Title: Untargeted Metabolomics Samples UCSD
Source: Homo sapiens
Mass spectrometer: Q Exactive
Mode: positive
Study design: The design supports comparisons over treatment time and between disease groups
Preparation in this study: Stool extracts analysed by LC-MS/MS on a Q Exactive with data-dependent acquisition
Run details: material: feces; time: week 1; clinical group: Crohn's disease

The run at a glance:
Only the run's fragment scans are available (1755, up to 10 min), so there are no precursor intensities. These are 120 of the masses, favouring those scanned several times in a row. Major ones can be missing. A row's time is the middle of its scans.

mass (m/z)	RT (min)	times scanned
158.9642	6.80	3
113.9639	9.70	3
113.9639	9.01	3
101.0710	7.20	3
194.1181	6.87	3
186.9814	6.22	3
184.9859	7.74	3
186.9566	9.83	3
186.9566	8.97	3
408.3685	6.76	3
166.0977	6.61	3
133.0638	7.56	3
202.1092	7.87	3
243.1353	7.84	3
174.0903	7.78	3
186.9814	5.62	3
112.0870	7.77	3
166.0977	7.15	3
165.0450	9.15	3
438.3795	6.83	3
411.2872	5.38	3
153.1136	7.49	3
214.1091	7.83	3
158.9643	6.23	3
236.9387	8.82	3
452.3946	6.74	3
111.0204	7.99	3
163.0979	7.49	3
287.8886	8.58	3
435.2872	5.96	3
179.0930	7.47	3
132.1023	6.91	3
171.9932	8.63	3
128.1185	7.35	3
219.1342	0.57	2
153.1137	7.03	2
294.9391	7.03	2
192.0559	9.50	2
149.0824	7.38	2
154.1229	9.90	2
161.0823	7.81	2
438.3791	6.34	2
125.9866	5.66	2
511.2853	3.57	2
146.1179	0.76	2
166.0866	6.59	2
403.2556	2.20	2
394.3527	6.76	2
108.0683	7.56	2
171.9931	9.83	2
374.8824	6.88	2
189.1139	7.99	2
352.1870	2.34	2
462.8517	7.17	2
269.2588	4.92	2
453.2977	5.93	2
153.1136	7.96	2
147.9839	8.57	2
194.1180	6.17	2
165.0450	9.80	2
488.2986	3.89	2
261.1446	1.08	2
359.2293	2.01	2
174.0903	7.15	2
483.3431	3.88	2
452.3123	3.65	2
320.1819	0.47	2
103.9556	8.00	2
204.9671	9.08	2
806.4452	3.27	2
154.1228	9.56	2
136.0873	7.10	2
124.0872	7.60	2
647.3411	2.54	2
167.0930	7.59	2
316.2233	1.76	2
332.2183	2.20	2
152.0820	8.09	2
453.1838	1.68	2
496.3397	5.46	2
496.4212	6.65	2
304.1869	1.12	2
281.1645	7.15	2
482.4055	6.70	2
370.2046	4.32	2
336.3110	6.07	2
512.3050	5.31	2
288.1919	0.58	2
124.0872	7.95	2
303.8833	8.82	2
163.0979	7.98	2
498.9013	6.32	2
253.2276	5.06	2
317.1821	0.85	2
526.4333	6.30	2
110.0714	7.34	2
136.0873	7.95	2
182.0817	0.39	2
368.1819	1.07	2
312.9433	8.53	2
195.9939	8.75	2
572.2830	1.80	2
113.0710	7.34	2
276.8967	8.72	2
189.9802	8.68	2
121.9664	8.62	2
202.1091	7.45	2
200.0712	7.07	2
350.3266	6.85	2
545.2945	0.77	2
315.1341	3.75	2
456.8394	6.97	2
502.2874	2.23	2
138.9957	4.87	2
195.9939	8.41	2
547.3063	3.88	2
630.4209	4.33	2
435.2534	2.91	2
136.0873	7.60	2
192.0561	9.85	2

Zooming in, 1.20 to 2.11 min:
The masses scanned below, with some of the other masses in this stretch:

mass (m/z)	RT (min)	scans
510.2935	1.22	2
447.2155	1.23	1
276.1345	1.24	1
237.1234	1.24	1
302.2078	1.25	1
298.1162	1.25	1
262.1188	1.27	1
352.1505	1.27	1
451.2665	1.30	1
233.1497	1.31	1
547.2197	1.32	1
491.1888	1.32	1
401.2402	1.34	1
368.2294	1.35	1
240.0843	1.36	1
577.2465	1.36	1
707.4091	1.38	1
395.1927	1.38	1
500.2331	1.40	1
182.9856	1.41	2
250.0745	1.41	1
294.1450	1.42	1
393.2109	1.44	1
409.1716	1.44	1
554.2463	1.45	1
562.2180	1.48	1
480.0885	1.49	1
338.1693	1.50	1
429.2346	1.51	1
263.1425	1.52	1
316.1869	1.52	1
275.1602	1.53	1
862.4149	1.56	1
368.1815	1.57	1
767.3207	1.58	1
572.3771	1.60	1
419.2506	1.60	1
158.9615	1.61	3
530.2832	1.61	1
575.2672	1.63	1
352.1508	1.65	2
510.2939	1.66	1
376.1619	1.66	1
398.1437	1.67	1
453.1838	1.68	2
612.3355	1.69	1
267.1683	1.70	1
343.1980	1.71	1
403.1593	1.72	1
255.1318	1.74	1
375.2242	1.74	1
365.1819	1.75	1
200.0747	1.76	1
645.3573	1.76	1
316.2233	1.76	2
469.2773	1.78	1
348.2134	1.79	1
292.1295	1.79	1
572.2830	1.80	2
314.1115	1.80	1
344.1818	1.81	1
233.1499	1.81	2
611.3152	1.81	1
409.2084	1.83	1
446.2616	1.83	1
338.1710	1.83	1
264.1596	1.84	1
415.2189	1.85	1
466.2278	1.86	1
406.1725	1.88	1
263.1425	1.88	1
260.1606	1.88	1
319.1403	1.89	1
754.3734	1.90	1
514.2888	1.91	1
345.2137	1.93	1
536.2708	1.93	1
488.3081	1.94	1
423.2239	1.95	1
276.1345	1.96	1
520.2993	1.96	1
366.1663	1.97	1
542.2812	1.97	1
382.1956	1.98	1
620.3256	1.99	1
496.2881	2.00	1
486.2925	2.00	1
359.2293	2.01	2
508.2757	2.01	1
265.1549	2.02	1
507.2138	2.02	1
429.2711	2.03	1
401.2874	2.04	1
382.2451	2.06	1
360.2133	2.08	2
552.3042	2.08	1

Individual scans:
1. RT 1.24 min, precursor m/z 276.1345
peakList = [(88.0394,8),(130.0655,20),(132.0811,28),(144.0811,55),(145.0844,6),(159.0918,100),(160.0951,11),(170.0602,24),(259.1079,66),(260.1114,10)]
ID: [M+H]+ of C14H17N3O3; probably tryptophylalanine, CC(NC(=O)C(N)Cc1c[nH]c2ccccc12)C(=O)O or a near isomer. (p = 0.75).
Assigned peaks:
  88.0394: C3H6NO2+
  130.0655: C9H8N+
  132.0811: C9H10N+
  144.0811: C10H10N+
  159.0918: C10H11N2+
  170.0602: C11H8NO+
  259.1079: C14H15N2O3+

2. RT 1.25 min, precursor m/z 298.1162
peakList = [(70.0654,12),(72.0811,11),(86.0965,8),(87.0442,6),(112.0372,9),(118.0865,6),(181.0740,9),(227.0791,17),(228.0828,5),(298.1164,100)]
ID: Comes out with scan 1, and the two masses fit one molecule, C14H17N3O3, as [M+H]+ there and [M+Na]+ here. That would make the ion C14H17N3NaO3+.
Candidates for C14H17N3O3 [M+Na]+, with the chance of each:
  Alanyl-tryptophan, CC(N)C(=O)NC(Cc1c[nH]c2ccccc12)C(=O)O: 42%
  CNCC(=O)NC(Cc1c[nH]c2ccccc12)C(=O)O: 11%
  other: 47%
Assigned peaks:
  70.0654: C4H8N+
  72.0811: C4H10N+
  86.0965: C5H12N+
  87.0442: C4H7O2+
  112.0372: C3H7NNaO2+
  118.0865: C5H12NO2+
  181.0740: C10H10N2Na+
  227.0791: C11H12N2NaO2+
  298.1164: C14H17N3NaO3+ precursor

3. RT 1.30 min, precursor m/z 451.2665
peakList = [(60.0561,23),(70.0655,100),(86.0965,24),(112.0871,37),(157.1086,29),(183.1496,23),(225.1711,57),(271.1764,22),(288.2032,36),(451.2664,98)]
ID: C21H35N6O5+; most likely C21H34N6O5 as [M+H]+. No structure assigned. (p = 0.98). Class: Polypeptides.
Candidates for C21H34N6O5 [M+H]+, with the chance of each:
  arginyl-isoleucyl-tyrosine, CCC(C)C(NC(=O)C(N)CCCNC(=N)N)C(=O)NC(Cc1ccc(O)cc1)C(=O)O: 16%
  Arg-Leu-Tyr, CC(C)CC(NC(=O)C(N)CCCN=C(N)N)C(=O)NC(Cc1ccc(O)cc1)C(=O)O: 9%
  other: 75%
Assigned peaks:
  70.0655: C4H8N+
  86.0965: C5H12N+
  112.0871: C5H10N3+
  157.1086: C6H13N4O+
  183.1496: C10H19N2O+
  225.1711: C11H21N4O+
  271.1764: C12H23N4O3+
  288.2032: C12H26N5O3+
  451.2664: C21H35N6O5+ precursor

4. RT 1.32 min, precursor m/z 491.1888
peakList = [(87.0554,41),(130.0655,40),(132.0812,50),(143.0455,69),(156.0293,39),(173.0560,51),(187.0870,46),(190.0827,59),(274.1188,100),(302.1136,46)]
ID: C21H27N6O8+; most likely C21H26N6O8 as [M+H]+. No structure assigned. (p = 0.78).
Candidates for C21H26N6O8 [M+H]+, with the chance of each:
  NC(=O)CC(NC(=O)C(Cc1c[nH]c2ccccc12)NC(=O)C(N)CC(=O)O)C(=O)NCC(=O)O (in silico): 6%
  NC(=O)CC(NC(=O)C(CC(=O)O)NC(=O)C(N)Cc1c[nH]c2ccccc12)C(=O)NCC(=O)O (in silico): 4%
  other: 90%
Assigned peaks:
  87.0554: C3H7N2O+
  130.0655: C9H8N+
  132.0812: C9H10N+
  143.0455: C5H7N2O3+
  156.0293: C6H6NO4+
  173.0560: C6H9N2O4+
  187.0870: C11H11N2O+
  190.0827: C6H12N3O4+
  274.1188: C14H16N3O3+
  302.1136: C15H16N3O4+

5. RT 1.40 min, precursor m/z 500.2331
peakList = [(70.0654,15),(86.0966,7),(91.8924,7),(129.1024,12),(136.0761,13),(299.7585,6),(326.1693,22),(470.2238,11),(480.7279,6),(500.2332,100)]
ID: Best ion formula, uncertain: C19H35N5NaO9+. Another ion of the same compound would help confirm this. (p = 0.51).
Assigned peaks:
  70.0654: C4H8N+
  86.0966: C5H12N+
  129.1024: C6H13N2O+
  136.0761: C8H10NO+
  326.1693: C13H25N3NaO5+
  470.2238: C18H33N5NaO8+
  500.2332: C19H35N5NaO9+ precursor

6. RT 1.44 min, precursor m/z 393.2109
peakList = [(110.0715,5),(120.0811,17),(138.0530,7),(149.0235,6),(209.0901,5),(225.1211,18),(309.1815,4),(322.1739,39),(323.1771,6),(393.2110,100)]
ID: Best ion formula, uncertain: C17H30N4NaO5+. (p = 0.77).
Candidates for C17H30N4O5 [M+Na]+, with the chance of each:
  Ala-Leu-Ala-Pro, CC(C)CC(NC(=O)C(C)N)C(=O)NC(C)C(=O)N1CCCC1C(=O)O: 12%
  COC(=O)C(CC(C)C)NC(=O)CNC(=O)C1CCCN1C(=O)C(C)N (in silico): 11%
  other: 77%
Assigned peaks:
  110.0715: C5H8N3+
  120.0811: C8H10N+
  138.0530: C5H9NNaO2+
  149.0235: C8H5O3+
  209.0901: C8H14N2NaO3+
  225.1211: C9H18N2NaO3+
  309.1815: C16H25N2O4+
  322.1739: C14H25N3NaO4+
  393.2110: C17H30N4NaO5+ precursor

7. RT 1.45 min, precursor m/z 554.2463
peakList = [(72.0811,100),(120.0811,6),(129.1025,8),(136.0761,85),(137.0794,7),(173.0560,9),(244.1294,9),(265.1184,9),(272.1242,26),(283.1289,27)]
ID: Best ion formula, uncertain: C24H36N5O10+. (p = 0.53).
Assigned peaks:
  72.0811: C4H10N+
  120.0811: C8H10N+
  129.1025: C6H13N2O+
  136.0761: C8H10NO+
  173.0560: C6H9N2O4+
  244.1294: C10H18N3O4+
  265.1184: C13H17N2O4+
  272.1242: C11H18N3O5+
  283.1289: C13H19N2O5+

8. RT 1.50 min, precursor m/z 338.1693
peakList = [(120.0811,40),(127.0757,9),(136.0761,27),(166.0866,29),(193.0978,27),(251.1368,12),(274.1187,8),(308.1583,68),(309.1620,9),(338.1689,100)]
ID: [M+Na]+ of C14H25N3O5; a weak lead is Ser-Pro-Ile, CCC(C)C(NC(=O)C1CCCN1C(=O)C(N)CO)C(=O)O or something close to it. Another ion of the same compound would help confirm this. (p = 0.51).
Assigned peaks:
  120.0811: C8H10N+
  127.0757: C7H11O2+
  136.0761: C8H10NO+
  166.0866: C9H12NO2+
  193.0978: C10H13N2O2+
  251.1368: C11H20N2NaO3+
  308.1583: C13H23N3NaO4+
  338.1689: C14H25N3NaO5+ precursor

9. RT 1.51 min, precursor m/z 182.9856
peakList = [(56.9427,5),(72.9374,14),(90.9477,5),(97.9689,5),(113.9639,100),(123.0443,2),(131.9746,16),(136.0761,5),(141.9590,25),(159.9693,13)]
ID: Reads as inorganic or metal-containing ion. (p = 0.80)

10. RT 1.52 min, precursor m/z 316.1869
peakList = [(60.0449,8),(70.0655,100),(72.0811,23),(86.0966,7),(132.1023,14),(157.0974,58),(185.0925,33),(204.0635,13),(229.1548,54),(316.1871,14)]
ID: Elutes with scan 8, and the two masses fit one molecule, C14H25N3O5, as [M+Na]+ there and [M+H]+ here. [M+H]+ of C14H25N3O5; a weak lead is Ser-Pro-Ile, CCC(C)C(NC(=O)C1CCCN1C(=O)C(N)CO)C(=O)O or something close to it. (p = 0.54).
Assigned peaks:
  60.0449: C2H6NO+
  70.0655: C4H8N+
  72.0811: C4H10N+
  86.0966: C5H12N+
  132.1023: C6H14NO2+
  157.0974: C7H13N2O2+
  185.0925: C8H13N2O3+
  229.1548: C11H21N2O3+
  316.1871: C14H26N3O5+ precursor

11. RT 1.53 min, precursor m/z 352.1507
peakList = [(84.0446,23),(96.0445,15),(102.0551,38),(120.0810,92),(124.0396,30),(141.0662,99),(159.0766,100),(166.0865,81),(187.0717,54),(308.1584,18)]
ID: [M+H]+ of C16H21N3O6; a weak lead is Gly-Glu-Phe, NCC(=O)NC(CCC(=O)O)C(=O)NC(Cc1ccccc1)C(=O)O or something close to it. (p = 0.67). Class: Carboxylic acids and derivatives.
Assigned peaks:
  84.0446: C4H6NO+
  96.0445: C5H6NO+
  102.0551: C4H8NO2+
  120.0810: C8H10N+
  124.0396: C6H6NO2+
  141.0662: C6H9N2O2+
  159.0766: C6H11N2O3+
  166.0865: C9H12NO2+
  187.0717: C7H11N2O4+

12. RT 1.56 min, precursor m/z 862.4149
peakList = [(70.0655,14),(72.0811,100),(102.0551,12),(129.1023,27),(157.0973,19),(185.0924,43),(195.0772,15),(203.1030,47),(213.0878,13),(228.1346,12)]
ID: By mass alone: 157.0973 C7H13N2O2+, 129.1023 C6H13N2O+, 102.0551 C4H8NO2+, 72.0811 C4H10N+, 70.0655 C4H8N+.

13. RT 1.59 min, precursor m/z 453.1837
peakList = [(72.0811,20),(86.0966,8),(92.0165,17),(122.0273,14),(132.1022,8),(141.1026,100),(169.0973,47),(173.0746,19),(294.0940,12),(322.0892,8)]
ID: By mass alone: 169.0973 C8H13N2O2+, 141.1026 C7H13N2O+, 132.1022 C6H14NO2+, 86.0966 C5H12N+, 72.0811 C4H10N+.

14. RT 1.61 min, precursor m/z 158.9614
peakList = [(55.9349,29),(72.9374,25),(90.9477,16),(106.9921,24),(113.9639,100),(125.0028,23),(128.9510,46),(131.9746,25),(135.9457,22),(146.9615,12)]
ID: Reads as salt cluster ion. (p = 0.80)

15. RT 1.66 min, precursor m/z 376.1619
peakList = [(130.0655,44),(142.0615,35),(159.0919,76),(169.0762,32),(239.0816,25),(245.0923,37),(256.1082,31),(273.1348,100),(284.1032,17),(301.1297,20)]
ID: [M+H]+ of C17H21N5O5; probably NC(=O)CC(N)C(=O)NC(Cc1c[nH]c2ccccc12)C(=O)NCC(=O)O or a near isomer. (p = 0.74). Class: Polypeptides.
Assigned peaks:
  130.0655: C9H8N+
  142.0615: C5H8N3O2+
  159.0919: C10H11N2+
  169.0762: C11H9N2+
  239.0816: C14H11N2O2+
  245.0923: C13H13N2O3+
  256.1082: C14H14N3O2+
  273.1348: C14H17N4O2+
  284.1032: C15H14N3O3+
  301.1297: C15H17N4O3+

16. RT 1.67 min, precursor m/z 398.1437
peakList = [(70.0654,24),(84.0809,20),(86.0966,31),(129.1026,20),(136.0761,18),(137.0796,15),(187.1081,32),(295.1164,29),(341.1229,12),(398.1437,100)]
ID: Appears at about the same time as scan 15, and the two masses fit one molecule, C17H21N5O5, as [M+H]+ there and [M+Na]+ here. [M+Na]+ of C17H21N5O5; a weak lead is NC(=O)CC(N)C(=O)NC(Cc1c[nH]c2ccccc12)C(=O)NCC(=O)O or something close to it. Another ion of the same compound would help confirm this. (p = 0.70).
Assigned peaks:
  70.0654: C4H8N+
  84.0809: C5H10N+
  86.0966: C5H12N+
  129.1026: C6H13N2O+
  136.0761: C8H10NO+
  137.0796: C4H10N4Na+
  187.1081: C8H15N2O3+
  295.1164: C14H16N4NaO2+
  341.1229: C15H18N4NaO4+
  398.1437: C17H21N5NaO5+ precursor

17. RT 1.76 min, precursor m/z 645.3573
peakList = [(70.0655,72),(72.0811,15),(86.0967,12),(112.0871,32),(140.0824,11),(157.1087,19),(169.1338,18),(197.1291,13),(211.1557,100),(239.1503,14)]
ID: By mass alone: 169.1338 C9H17N2O+, 157.1087 C6H13N4O+, 140.0824 C6H10N3O+, 112.0871 C5H10N3+, 86.0967 C5H12N+, 72.0811 C4H10N+, 70.0655 C4H8N+. Possible markers: 70.0655 (proline immonium).

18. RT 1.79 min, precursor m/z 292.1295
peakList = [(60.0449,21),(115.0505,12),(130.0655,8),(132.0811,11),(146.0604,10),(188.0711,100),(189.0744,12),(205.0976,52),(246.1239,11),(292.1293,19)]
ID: [M+H]+ of C14H17N3O4; probably NC(CO)C(=O)NC(Cc1c[nH]c2ccccc12)C(=O)O or a near isomer. (p = 0.73). Class: Carboxylic acids and derivatives.
Assigned peaks:
  60.0449: C2H6NO+
  115.0505: C4H7N2O2+
  130.0655: C9H8N+
  132.0811: C9H10N+
  146.0604: C9H8NO+
  188.0711: C11H10NO2+
  205.0976: C11H13N2O2+
  246.1239: C13H16N3O2+
  292.1293: C14H18N3O4+ precursor

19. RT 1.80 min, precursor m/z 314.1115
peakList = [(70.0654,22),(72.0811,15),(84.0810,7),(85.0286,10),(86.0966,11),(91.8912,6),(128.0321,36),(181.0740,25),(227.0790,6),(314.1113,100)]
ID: Appears at about the same time as scan 18, and the two masses fit one molecule, C14H17N3O4, as [M+H]+ there and [M+Na]+ here. The ion is then C14H17N3NaO4+.
Candidates for C14H17N3O4 [M+Na]+, with the chance of each:
  NC(CO)C(=O)NC(Cc1c[nH]c2ccccc12)C(=O)O: 28%
  Trp-Ser, NC(Cc1c[nH]c2ccccc12)C(=O)NC(CO)C(=O)O: 22%
  other: 50%
Assigned peaks:
  70.0654: C4H8N+
  72.0811: C4H10N+
  84.0810: C5H10N+
  85.0286: C4H5O2+
  86.0966: C5H12N+
  128.0321: C3H7NNaO3+
  181.0740: C10H10N2Na+
  227.0790: C11H12N2NaO2+
  314.1113: C14H17N3NaO4+ precursor

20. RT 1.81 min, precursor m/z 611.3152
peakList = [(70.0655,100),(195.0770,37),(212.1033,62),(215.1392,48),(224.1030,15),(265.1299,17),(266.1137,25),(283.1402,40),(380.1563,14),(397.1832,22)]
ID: By mass alone: 70.0655 C4H8N+. Possible markers: 70.0655 (proline immonium).

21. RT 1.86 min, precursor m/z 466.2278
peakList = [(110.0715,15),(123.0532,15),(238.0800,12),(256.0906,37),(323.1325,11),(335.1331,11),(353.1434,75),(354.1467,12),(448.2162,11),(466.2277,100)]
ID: Best ion formula, uncertain: C19H33N5NaO7+. (p = 0.53).
Assigned peaks:
  110.0715: C5H8N3+
  123.0532: C4H8N2NaO+
  238.0800: C8H13N3NaO4+
  256.0906: C8H15N3NaO5+
  323.1325: C12H20N4NaO5+
  335.1331: C13H20N4NaO5+
  353.1434: C13H22N4NaO6+
  448.2162: C19H31N5NaO6+
  466.2277: C19H33N5NaO7+ precursor

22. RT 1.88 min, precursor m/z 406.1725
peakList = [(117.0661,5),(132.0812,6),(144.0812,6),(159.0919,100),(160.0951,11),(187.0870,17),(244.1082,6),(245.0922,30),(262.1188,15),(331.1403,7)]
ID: C18H24N5O6+; most likely C18H23N5O6 as [M+H]+. No structure assigned. (p = 0.96). Class: Polypeptides.
Candidates for C18H23N5O6 [M+H]+, with the chance of each:
  NCC(=O)NC(CO)C(=O)NC(Cc1c[nH]c2ccccc12)C(=O)NCC(=O)O (in silico): 14%
  NC(CO)C(=O)NCC(=O)NC(Cc1c[nH]c2ccccc12)C(=O)NCC(=O)O (in silico): 5%
  other: 81%
Assigned peaks:
  117.0661: C4H9N2O2+
  132.0812: C9H10N+
  144.0812: C10H10N+
  159.0919: C10H11N2+
  187.0870: C11H11N2O+
  244.1082: C13H14N3O2+
  245.0922: C13H13N2O3+
  262.1188: C13H16N3O3+
  331.1403: C16H19N4O4+

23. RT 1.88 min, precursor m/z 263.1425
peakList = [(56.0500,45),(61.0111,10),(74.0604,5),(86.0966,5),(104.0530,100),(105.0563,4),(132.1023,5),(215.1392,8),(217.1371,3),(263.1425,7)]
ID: C11H23N2O3S+; most likely C11H22N2O3S as [M+H]+. No structure assigned. (p = 1.00).
Candidates for C11H22N2O3S [M+H]+, with the chance of each:
  methionylisoleucine, CCC(C)C(NC(=O)C(N)CCSC)C(=O)O: 42%
  Met-Leu, CSCCC(N)C(=O)NC(CC(C)C)C(=O)O: 17%
  other: 41%
Assigned peaks:
  56.0500: C3H6N+
  61.0111: C2H5S+
  74.0604: C3H8NO+
  86.0966: C5H12N+
  104.0530: C4H10NS+
  132.1023: C6H14NO2+
  215.1392: C10H19N2O3+
  263.1425: C11H23N2O3S+ precursor

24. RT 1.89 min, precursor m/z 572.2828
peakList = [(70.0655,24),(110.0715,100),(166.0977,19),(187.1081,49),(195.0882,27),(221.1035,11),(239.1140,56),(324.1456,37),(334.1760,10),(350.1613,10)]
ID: C27H38N7O7+; most likely C27H37N7O7 as [M+H]+. No structure assigned. (p = 0.99). Class: Polypeptides.
Candidates for C27H37N7O7 [M+H]+, with the chance of each:
  CC(NC(=O)C1CCCN1C(=O)C(Cc1ccccc1)NC(=O)C(NC(=O)C(N)Cc1cnc[nH]1)C(C)O)C(=O)O (in silico): 21%
  other: 79%
Assigned peaks:
  70.0655: C4H8N+
  110.0715: C5H8N3+
  166.0977: C8H12N3O+
  187.1081: C8H15N2O3+
  195.0882: C8H11N4O2+
  221.1035: C10H13N4O2+
  239.1140: C10H15N4O3+
  334.1760: C17H24N3O4+

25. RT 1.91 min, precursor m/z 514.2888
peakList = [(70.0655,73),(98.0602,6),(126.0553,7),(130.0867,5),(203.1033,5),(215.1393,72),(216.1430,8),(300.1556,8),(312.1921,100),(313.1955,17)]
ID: C23H40N5O8+; most likely C23H39N5O8 as [M+H]+. No structure assigned. (p = 0.97). Class: Polypeptides.
Candidates for C23H39N5O8 [M+H]+, with the chance of each:
  CC(C)C(NC(=O)C1CCCN1C(=O)C1CCCN1C(=O)C(NC(=O)C(N)C(C)O)C(C)O)C(=O)O (in silico): 22%
  other: 78%
Assigned peaks:
  70.0655: C4H8N+
  98.0602: C5H8NO+
  126.0553: C6H8NO2+
  130.0867: C6H12NO2+
  203.1033: C8H15N2O4+
  215.1393: C10H19N2O3+
  300.1556: C13H22N3O5+
  312.1921: C15H26N3O4+

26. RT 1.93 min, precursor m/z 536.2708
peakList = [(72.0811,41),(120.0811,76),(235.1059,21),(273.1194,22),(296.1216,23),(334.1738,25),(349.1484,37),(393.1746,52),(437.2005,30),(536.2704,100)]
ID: Appears at about the same time as scan 25, and together they fit one molecule, C23H39N5O8, as [M+H]+ there and [M+Na]+ here. The ion is then C23H39N5NaO8+.
Assigned peaks:
  72.0811: C4H10N+
  120.0811: C8H10N+
  235.1059: C10H16N2NaO3+
  273.1194: C10H17N4O5+
  296.1216: C11H19N3NaO5+
  334.1738: C15H25N3NaO4+
  349.1484: C14H22N4NaO5+
  393.1746: C16H26N4NaO6+
  437.2005: C18H30N4NaO7+
  536.2704: C23H39N5NaO8+ precursor

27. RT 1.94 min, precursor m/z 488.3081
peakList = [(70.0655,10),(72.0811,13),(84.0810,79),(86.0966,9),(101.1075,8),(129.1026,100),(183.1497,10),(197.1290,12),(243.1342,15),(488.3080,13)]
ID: C22H42N5O7+; most likely C22H41N5O7 as [M+H]+. No structure assigned. (p = 0.97).
Assigned peaks:
  70.0655: C4H8N+
  72.0811: C4H10N+
  84.0810: C5H10N+
  86.0966: C5H12N+
  101.1075: C5H13N2+
  129.1026: C6H13N2O+
  183.1497: C10H19N2O+
  197.1290: C10H17N2O2+
  243.1342: C11H19N2O4+
  488.3080: C22H42N5O7+ precursor

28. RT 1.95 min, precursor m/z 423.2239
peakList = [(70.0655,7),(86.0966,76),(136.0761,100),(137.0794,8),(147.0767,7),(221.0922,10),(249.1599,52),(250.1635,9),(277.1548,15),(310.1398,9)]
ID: C20H31N4O6+; most likely C20H30N4O6 as [M+H]+. No structure assigned. (p = 1.00). Class: Polypeptides.
Assigned peaks:
  70.0655: C4H8N+
  86.0966: C5H12N+
  136.0761: C8H10NO+
  147.0767: C5H11N2O3+
  221.0922: C11H13N2O3+
  249.1599: C14H21N2O2+
  277.1548: C15H21N2O3+
  310.1398: C14H20N3O5+

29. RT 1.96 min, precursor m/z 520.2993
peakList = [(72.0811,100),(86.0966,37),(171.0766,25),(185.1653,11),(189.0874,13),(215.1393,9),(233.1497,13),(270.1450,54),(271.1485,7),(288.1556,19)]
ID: [M+H]+ of C22H41N5O9; a weak lead is Seryl-Threonyl-Valyl-Leucyl-Threonine, CC(C)CC(NC(=O)C(NC(=O)C(NC(=O)C(N)CO)C(C)O)C(C)C)C(=O)NC(C(=O)O)C(C)O or something close to it. (p = 0.52). Class: Carboxylic acids and derivatives.
Assigned peaks:
  72.0811: C4H10N+
  86.0966: C5H12N+
  171.0766: C7H11N2O3+
  185.1653: C10H21N2O+
  189.0874: C7H13N2O4+
  215.1393: C10H19N2O3+
  233.1497: C10H21N2O4+
  270.1450: C12H20N3O4+
  288.1556: C12H22N3O5+

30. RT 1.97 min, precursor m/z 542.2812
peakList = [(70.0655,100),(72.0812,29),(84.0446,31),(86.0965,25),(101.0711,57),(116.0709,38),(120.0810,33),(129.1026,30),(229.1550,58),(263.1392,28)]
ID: Elutes with scan 29, and together they fit one molecule, C22H41N5O9, as [M+H]+ there and [M+Na]+ here. So this ion is probably C22H41N5NaO9+.
Candidates for C22H41N5O9 [M+Na]+, with the chance of each:
  Seryl-Threonyl-Valyl-Leucyl-Threonine, CC(C)CC(NC(=O)C(NC(=O)C(NC(=O)C(N)CO)C(C)O)C(C)C)C(=O)NC(C(=O)O)C(C)O: 11%
  CCC(C)C(NC(=O)C(NC(=O)C(NC(=O)C(N)CO)C(C)O)C(C)C)C(=O)NC(C(=O)O)C(C)O (in silico): 3%
  other: 86%
Assigned peaks:
  70.0655: C4H8N+
  72.0812: C4H10N+
  84.0446: C4H6NO+
  86.0965: C5H12N+
  101.0711: C4H9N2O+
  116.0709: C5H10NO2+
  120.0810: C8H10N+
  129.1026: C6H13N2O+
  229.1550: C11H21N2O3+
  263.1392: C14H19N2O3+

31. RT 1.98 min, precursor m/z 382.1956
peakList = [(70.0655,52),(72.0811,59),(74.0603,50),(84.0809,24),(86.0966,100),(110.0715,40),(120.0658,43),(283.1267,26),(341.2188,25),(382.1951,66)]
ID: [M+Na]+ of C16H29N3O6; a weak lead is Glu-Ile-Val, CCC(C)C(NC(=O)C(N)CCC(=O)O)C(=O)NC(C(=O)O)C(C)C or something close to it. Another ion of the same compound would help confirm this. (p = 0.51).
Assigned peaks:
  70.0655: C4H8N+
  72.0811: C4H10N+
  74.0603: C3H8NO+
  84.0809: C5H10N+
  86.0966: C5H12N+
  110.0715: C5H8N3+
  120.0658: C4H10NO3+
  283.1267: C11H20N2NaO5+
  382.1951: C16H29N3NaO6+ precursor

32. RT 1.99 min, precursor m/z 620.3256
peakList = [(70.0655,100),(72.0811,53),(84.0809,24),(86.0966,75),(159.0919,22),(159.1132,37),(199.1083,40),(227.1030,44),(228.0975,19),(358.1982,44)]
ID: C25H46N7O11+; most likely C25H45N7O11 as [M+H]+. No structure assigned. This scan alone may not settle the call. (p = 0.88).
Assigned peaks:
  70.0655: C4H8N+
  72.0811: C4H10N+
  84.0809: C5H10N+
  86.0966: C5H12N+
  159.0919: C10H11N2+
  159.1132: C7H15N2O2+
  199.1083: C9H15N2O3+
  227.1030: C10H15N2O4+
  228.0975: C9H14N3O4+
  358.1982: C16H28N3O6+

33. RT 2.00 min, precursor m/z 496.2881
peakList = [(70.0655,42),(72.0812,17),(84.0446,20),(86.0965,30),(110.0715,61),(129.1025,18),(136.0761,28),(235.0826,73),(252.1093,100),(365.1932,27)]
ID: C22H38N7O6+; most likely C22H37N7O6 as [M+H]+. No structure assigned. (p = 0.96). Class: Polypeptides.
Assigned peaks:
  70.0655: C4H8N+
  72.0812: C4H10N+
  84.0446: C4H6NO+
  86.0965: C5H12N+
  110.0715: C5H8N3+
  129.1025: C6H13N2O+
  136.0761: C8H10NO+
  235.0826: C10H11N4O3+
  252.1093: C10H14N5O3+
  365.1932: C16H25N6O4+

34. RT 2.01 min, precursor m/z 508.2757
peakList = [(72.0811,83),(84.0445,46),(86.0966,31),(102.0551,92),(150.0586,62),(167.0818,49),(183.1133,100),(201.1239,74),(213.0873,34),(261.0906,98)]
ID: C22H39N5NaO7+; most likely C22H39N5O7 as [M+Na]+. No structure assigned. (p = 0.84). Class: Polypeptides. Another ion of the same compound would help confirm this.
Assigned peaks:
  72.0811: C4H10N+
  84.0445: C4H6NO+
  86.0966: C5H12N+
  102.0551: C4H8NO2+
  167.0818: C8H11N2O2+
  183.1133: C9H15N2O2+
  201.1239: C9H17N2O3+
  213.0873: C9H13N2O4+
  261.0906: C18H13O2+

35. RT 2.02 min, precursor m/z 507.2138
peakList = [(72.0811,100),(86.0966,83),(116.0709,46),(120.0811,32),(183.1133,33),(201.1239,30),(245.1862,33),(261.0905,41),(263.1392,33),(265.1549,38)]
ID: C20H35N4O9S+; most likely C20H34N4O9S as [M+H]+. No structure assigned. (p = 0.93). Class: Polypeptides.
Candidates for C20H34N4O9S [M+H]+, with the chance of each:
  CSCCC(NC(=O)C(CCC(=O)O)NC(=O)C(NC(=O)C(N)CCC(=O)O)C(C)C)C(=O)O (in silico): 17%
  other: 83%
Assigned peaks:
  72.0811: C4H10N+
  86.0966: C5H12N+
  116.0709: C5H10NO2+
  120.0811: C8H10N+
  183.1133: C9H15N2O2+
  201.1239: C9H17N2O3+
  245.1862: C12H25N2O3+
  263.1392: C14H19N2O3+
  265.1549: C14H21N2O3+

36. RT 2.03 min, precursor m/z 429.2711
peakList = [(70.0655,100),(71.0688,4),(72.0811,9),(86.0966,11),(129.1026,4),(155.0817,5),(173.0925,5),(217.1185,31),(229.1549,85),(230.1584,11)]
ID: C20H37N4O6+; most likely C20H36N4O6 as [M+H]+. No structure assigned. (p = 0.97). Class: Polypeptides.
Assigned peaks:
  70.0655: C4H8N+
  72.0811: C4H10N+
  86.0966: C5H12N+
  155.0817: C7H11N2O2+
  173.0925: C7H13N2O3+
  217.1185: C9H17N2O4+
  229.1549: C11H21N2O3+

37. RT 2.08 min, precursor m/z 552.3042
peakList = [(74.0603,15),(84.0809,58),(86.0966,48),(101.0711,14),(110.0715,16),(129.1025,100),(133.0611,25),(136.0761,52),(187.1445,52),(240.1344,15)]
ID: The ion is C26H42N5O8+. (p = 0.97). Class: Polypeptides.
Assigned peaks:
  74.0603: C3H8NO+
  84.0809: C5H10N+
  86.0966: C5H12N+
  101.0711: C4H9N2O+
  110.0715: C5H8N3+
  129.1025: C6H13N2O+
  133.0611: C4H9N2O3+
  136.0761: C8H10NO+
  187.1445: C9H19N2O2+
  240.1344: C11H18N3O3+

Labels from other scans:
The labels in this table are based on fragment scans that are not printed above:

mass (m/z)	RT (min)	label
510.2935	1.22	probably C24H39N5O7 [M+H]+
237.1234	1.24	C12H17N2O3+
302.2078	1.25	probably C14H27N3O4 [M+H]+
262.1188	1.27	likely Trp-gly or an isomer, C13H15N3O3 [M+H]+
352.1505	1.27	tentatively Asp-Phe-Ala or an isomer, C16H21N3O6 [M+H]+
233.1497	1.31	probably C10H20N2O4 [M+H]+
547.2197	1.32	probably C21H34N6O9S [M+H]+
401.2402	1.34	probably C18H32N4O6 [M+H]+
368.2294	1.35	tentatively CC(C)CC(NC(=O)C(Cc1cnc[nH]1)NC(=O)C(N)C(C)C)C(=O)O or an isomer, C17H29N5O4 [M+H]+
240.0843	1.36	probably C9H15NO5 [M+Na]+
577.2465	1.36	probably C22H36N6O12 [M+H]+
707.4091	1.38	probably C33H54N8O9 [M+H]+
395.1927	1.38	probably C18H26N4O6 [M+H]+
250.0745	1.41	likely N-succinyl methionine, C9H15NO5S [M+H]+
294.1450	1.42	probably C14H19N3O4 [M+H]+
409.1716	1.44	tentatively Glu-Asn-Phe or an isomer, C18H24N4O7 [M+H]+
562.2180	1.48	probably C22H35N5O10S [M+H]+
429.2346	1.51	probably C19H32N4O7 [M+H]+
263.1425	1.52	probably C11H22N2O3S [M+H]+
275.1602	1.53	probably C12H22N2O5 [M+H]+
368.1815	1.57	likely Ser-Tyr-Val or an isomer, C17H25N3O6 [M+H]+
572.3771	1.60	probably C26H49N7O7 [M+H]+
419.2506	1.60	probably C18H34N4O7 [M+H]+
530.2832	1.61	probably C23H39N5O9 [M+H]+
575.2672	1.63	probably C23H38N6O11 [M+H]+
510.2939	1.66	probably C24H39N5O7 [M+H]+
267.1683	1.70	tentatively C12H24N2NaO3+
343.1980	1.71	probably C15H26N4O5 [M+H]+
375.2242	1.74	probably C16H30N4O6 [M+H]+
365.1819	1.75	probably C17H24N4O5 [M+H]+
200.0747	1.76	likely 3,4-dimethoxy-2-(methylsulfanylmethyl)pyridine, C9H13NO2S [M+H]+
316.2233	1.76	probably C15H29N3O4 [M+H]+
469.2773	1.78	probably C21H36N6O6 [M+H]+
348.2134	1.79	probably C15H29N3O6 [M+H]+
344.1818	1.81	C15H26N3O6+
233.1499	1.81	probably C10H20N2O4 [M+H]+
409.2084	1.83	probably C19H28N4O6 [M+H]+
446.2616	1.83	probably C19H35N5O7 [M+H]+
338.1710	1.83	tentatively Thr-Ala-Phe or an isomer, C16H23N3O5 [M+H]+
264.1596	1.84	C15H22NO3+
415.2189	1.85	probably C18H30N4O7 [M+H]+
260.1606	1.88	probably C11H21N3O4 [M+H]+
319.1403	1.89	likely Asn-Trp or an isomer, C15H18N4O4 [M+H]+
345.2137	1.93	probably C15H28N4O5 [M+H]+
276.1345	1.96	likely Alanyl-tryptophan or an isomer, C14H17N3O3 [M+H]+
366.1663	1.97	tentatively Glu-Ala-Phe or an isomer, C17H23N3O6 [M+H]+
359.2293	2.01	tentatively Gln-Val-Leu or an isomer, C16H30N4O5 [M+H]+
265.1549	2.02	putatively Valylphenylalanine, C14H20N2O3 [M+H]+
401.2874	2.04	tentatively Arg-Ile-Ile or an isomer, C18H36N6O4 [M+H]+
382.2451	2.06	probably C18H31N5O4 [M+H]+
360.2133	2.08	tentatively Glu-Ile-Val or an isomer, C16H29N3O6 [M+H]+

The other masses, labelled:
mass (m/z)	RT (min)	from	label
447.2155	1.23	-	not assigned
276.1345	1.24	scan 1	likely tryptophylalanine or an isomer, C14H17N3O3 [M+H]+
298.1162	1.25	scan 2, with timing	probably [M+Na]+ of the molecule that gives 276.1345 (likely tryptophylalanine or an isomer)
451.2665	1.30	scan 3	probably C21H34N6O5 [M+H]+
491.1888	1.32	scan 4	probably C21H26N6O8 [M+H]+
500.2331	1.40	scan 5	tentatively C19H35N5NaO9+
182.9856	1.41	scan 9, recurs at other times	probably an inorganic or metal-containing ion (perhaps background, or a peak's tail)
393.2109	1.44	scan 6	tentatively C17H30N4NaO5+
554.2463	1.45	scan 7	tentatively C24H36N5O10+
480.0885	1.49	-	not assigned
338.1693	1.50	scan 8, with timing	probably [M+Na]+ of the molecule that gives 316.1869 (tentatively Ser-Pro-Ile or an isomer)
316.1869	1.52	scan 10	tentatively Ser-Pro-Ile or an isomer, C14H25N3O5 [M+H]+
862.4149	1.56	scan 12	not assigned
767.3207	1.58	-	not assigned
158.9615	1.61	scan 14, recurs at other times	probably a salt cluster ion (perhaps background, or a peak's tail)
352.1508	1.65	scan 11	tentatively Gly-Glu-Phe or an isomer, C16H21N3O6 [M+H]+
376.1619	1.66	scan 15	likely NC(=O)CC(N)C(=O)NC(Cc1c[nH]c2ccccc12)C(=O)NCC(=O)O or an isomer, C17H21N5O5 [M+H]+
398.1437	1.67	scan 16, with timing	probably [M+Na]+ of the molecule that gives 376.1619 (C17H21N5O5)
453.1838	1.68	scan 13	not assigned
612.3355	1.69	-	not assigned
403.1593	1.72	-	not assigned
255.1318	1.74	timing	probably [M+Na]+ of the molecule that gives 233.1499 (C10H20N2O4)
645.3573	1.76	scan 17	not assigned
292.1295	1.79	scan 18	likely NC(CO)C(=O)NC(Cc1c[nH]c2ccccc12)C(=O)O or an isomer, C14H17N3O4 [M+H]+
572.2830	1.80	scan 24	probably C27H37N7O7 [M+H]+
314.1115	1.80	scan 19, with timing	probably [M+Na]+ of the molecule that gives 292.1295 (likely NC(CO)C(=O)NC(Cc1c[nH]c2ccccc12)C(=O)O or an isomer)
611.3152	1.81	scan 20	not assigned
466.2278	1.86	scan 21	tentatively C19H33N5NaO7+
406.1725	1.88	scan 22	probably C18H23N5O6 [M+H]+
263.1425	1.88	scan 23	probably C11H22N2O3S [M+H]+
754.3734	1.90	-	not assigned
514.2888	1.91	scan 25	probably C23H39N5O8 [M+H]+
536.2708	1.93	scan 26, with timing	probably [M+Na]+ of the molecule that gives 514.2888 (C23H39N5O8)
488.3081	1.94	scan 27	probably C22H41N5O7 [M+H]+
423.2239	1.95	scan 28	probably C20H30N4O6 [M+H]+
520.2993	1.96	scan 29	tentatively Seryl-Threonyl-Valyl-Leucyl-Threonine or an isomer, C22H41N5O9 [M+H]+
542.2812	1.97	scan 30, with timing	probably [M+Na]+ of the molecule that gives 520.2993 (tentatively Seryl-Threonyl-Valyl-Leucyl-Threonine or an isomer)
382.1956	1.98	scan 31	tentatively Glu-Ile-Val or an isomer, C16H29N3O6 [M+Na]+
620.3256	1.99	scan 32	probably C25H45N7O11 [M+H]+
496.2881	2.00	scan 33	probably C22H37N7O6 [M+H]+
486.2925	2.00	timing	probably [M+H]+ of the molecule that gives 508.2757 (C22H39N5O7)
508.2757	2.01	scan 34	probably C22H39N5O7 [M+Na]+
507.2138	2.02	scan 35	probably C20H34N4O9S [M+H]+
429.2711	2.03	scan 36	probably C20H36N4O6 [M+H]+
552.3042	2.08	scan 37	C26H42N5O8+

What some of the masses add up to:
- At 1.24 min, 2 masses probably come from one molecule, likely tryptophylalanine or an isomer (C14H17N3O3): 276.1345 [M+H]+ and 298.1162 [M+Na]+.
- At 1.52 min, 2 masses probably come from one molecule, tentatively Ser-Pro-Ile or an isomer (C14H25N3O5): 316.1869 [M+H]+ and 338.1693 [M+Na]+.
- At 1.66 min, 2 masses probably come from one molecule, likely NC(=O)CC(N)C(=O)NC(Cc1c[nH]c2ccccc12)C(=O)NCC(=O)O or an isomer (C17H21N5O5): 376.1619 [M+H]+ and 398.1437 [M+Na]+.
- At 1.79 min, 2 masses probably come from one molecule, likely NC(CO)C(=O)NC(Cc1c[nH]c2ccccc12)C(=O)O or an isomer (C14H17N3O4): 292.1295 [M+H]+ and 314.1115 [M+Na]+.
- At 1.81 min, 2 masses probably come from one molecule, C10H20N2O4: 233.1499 [M+H]+ and 255.1318 [M+Na]+.
- At 1.91 min, 2 masses probably come from one molecule, C23H39N5O8: 514.2888 [M+H]+ and 536.2708 [M+Na]+.
- At 1.96 min, 2 masses probably come from one molecule, tentatively Seryl-Threonyl-Valyl-Leucyl-Threonine or an isomer (C22H41N5O9): 520.2993 [M+H]+ and 542.2812 [M+Na]+.
- At 2.01 min, 2 masses probably come from one molecule, C22H39N5O7: 508.2757 [M+Na]+ and 486.2925 [M+H]+.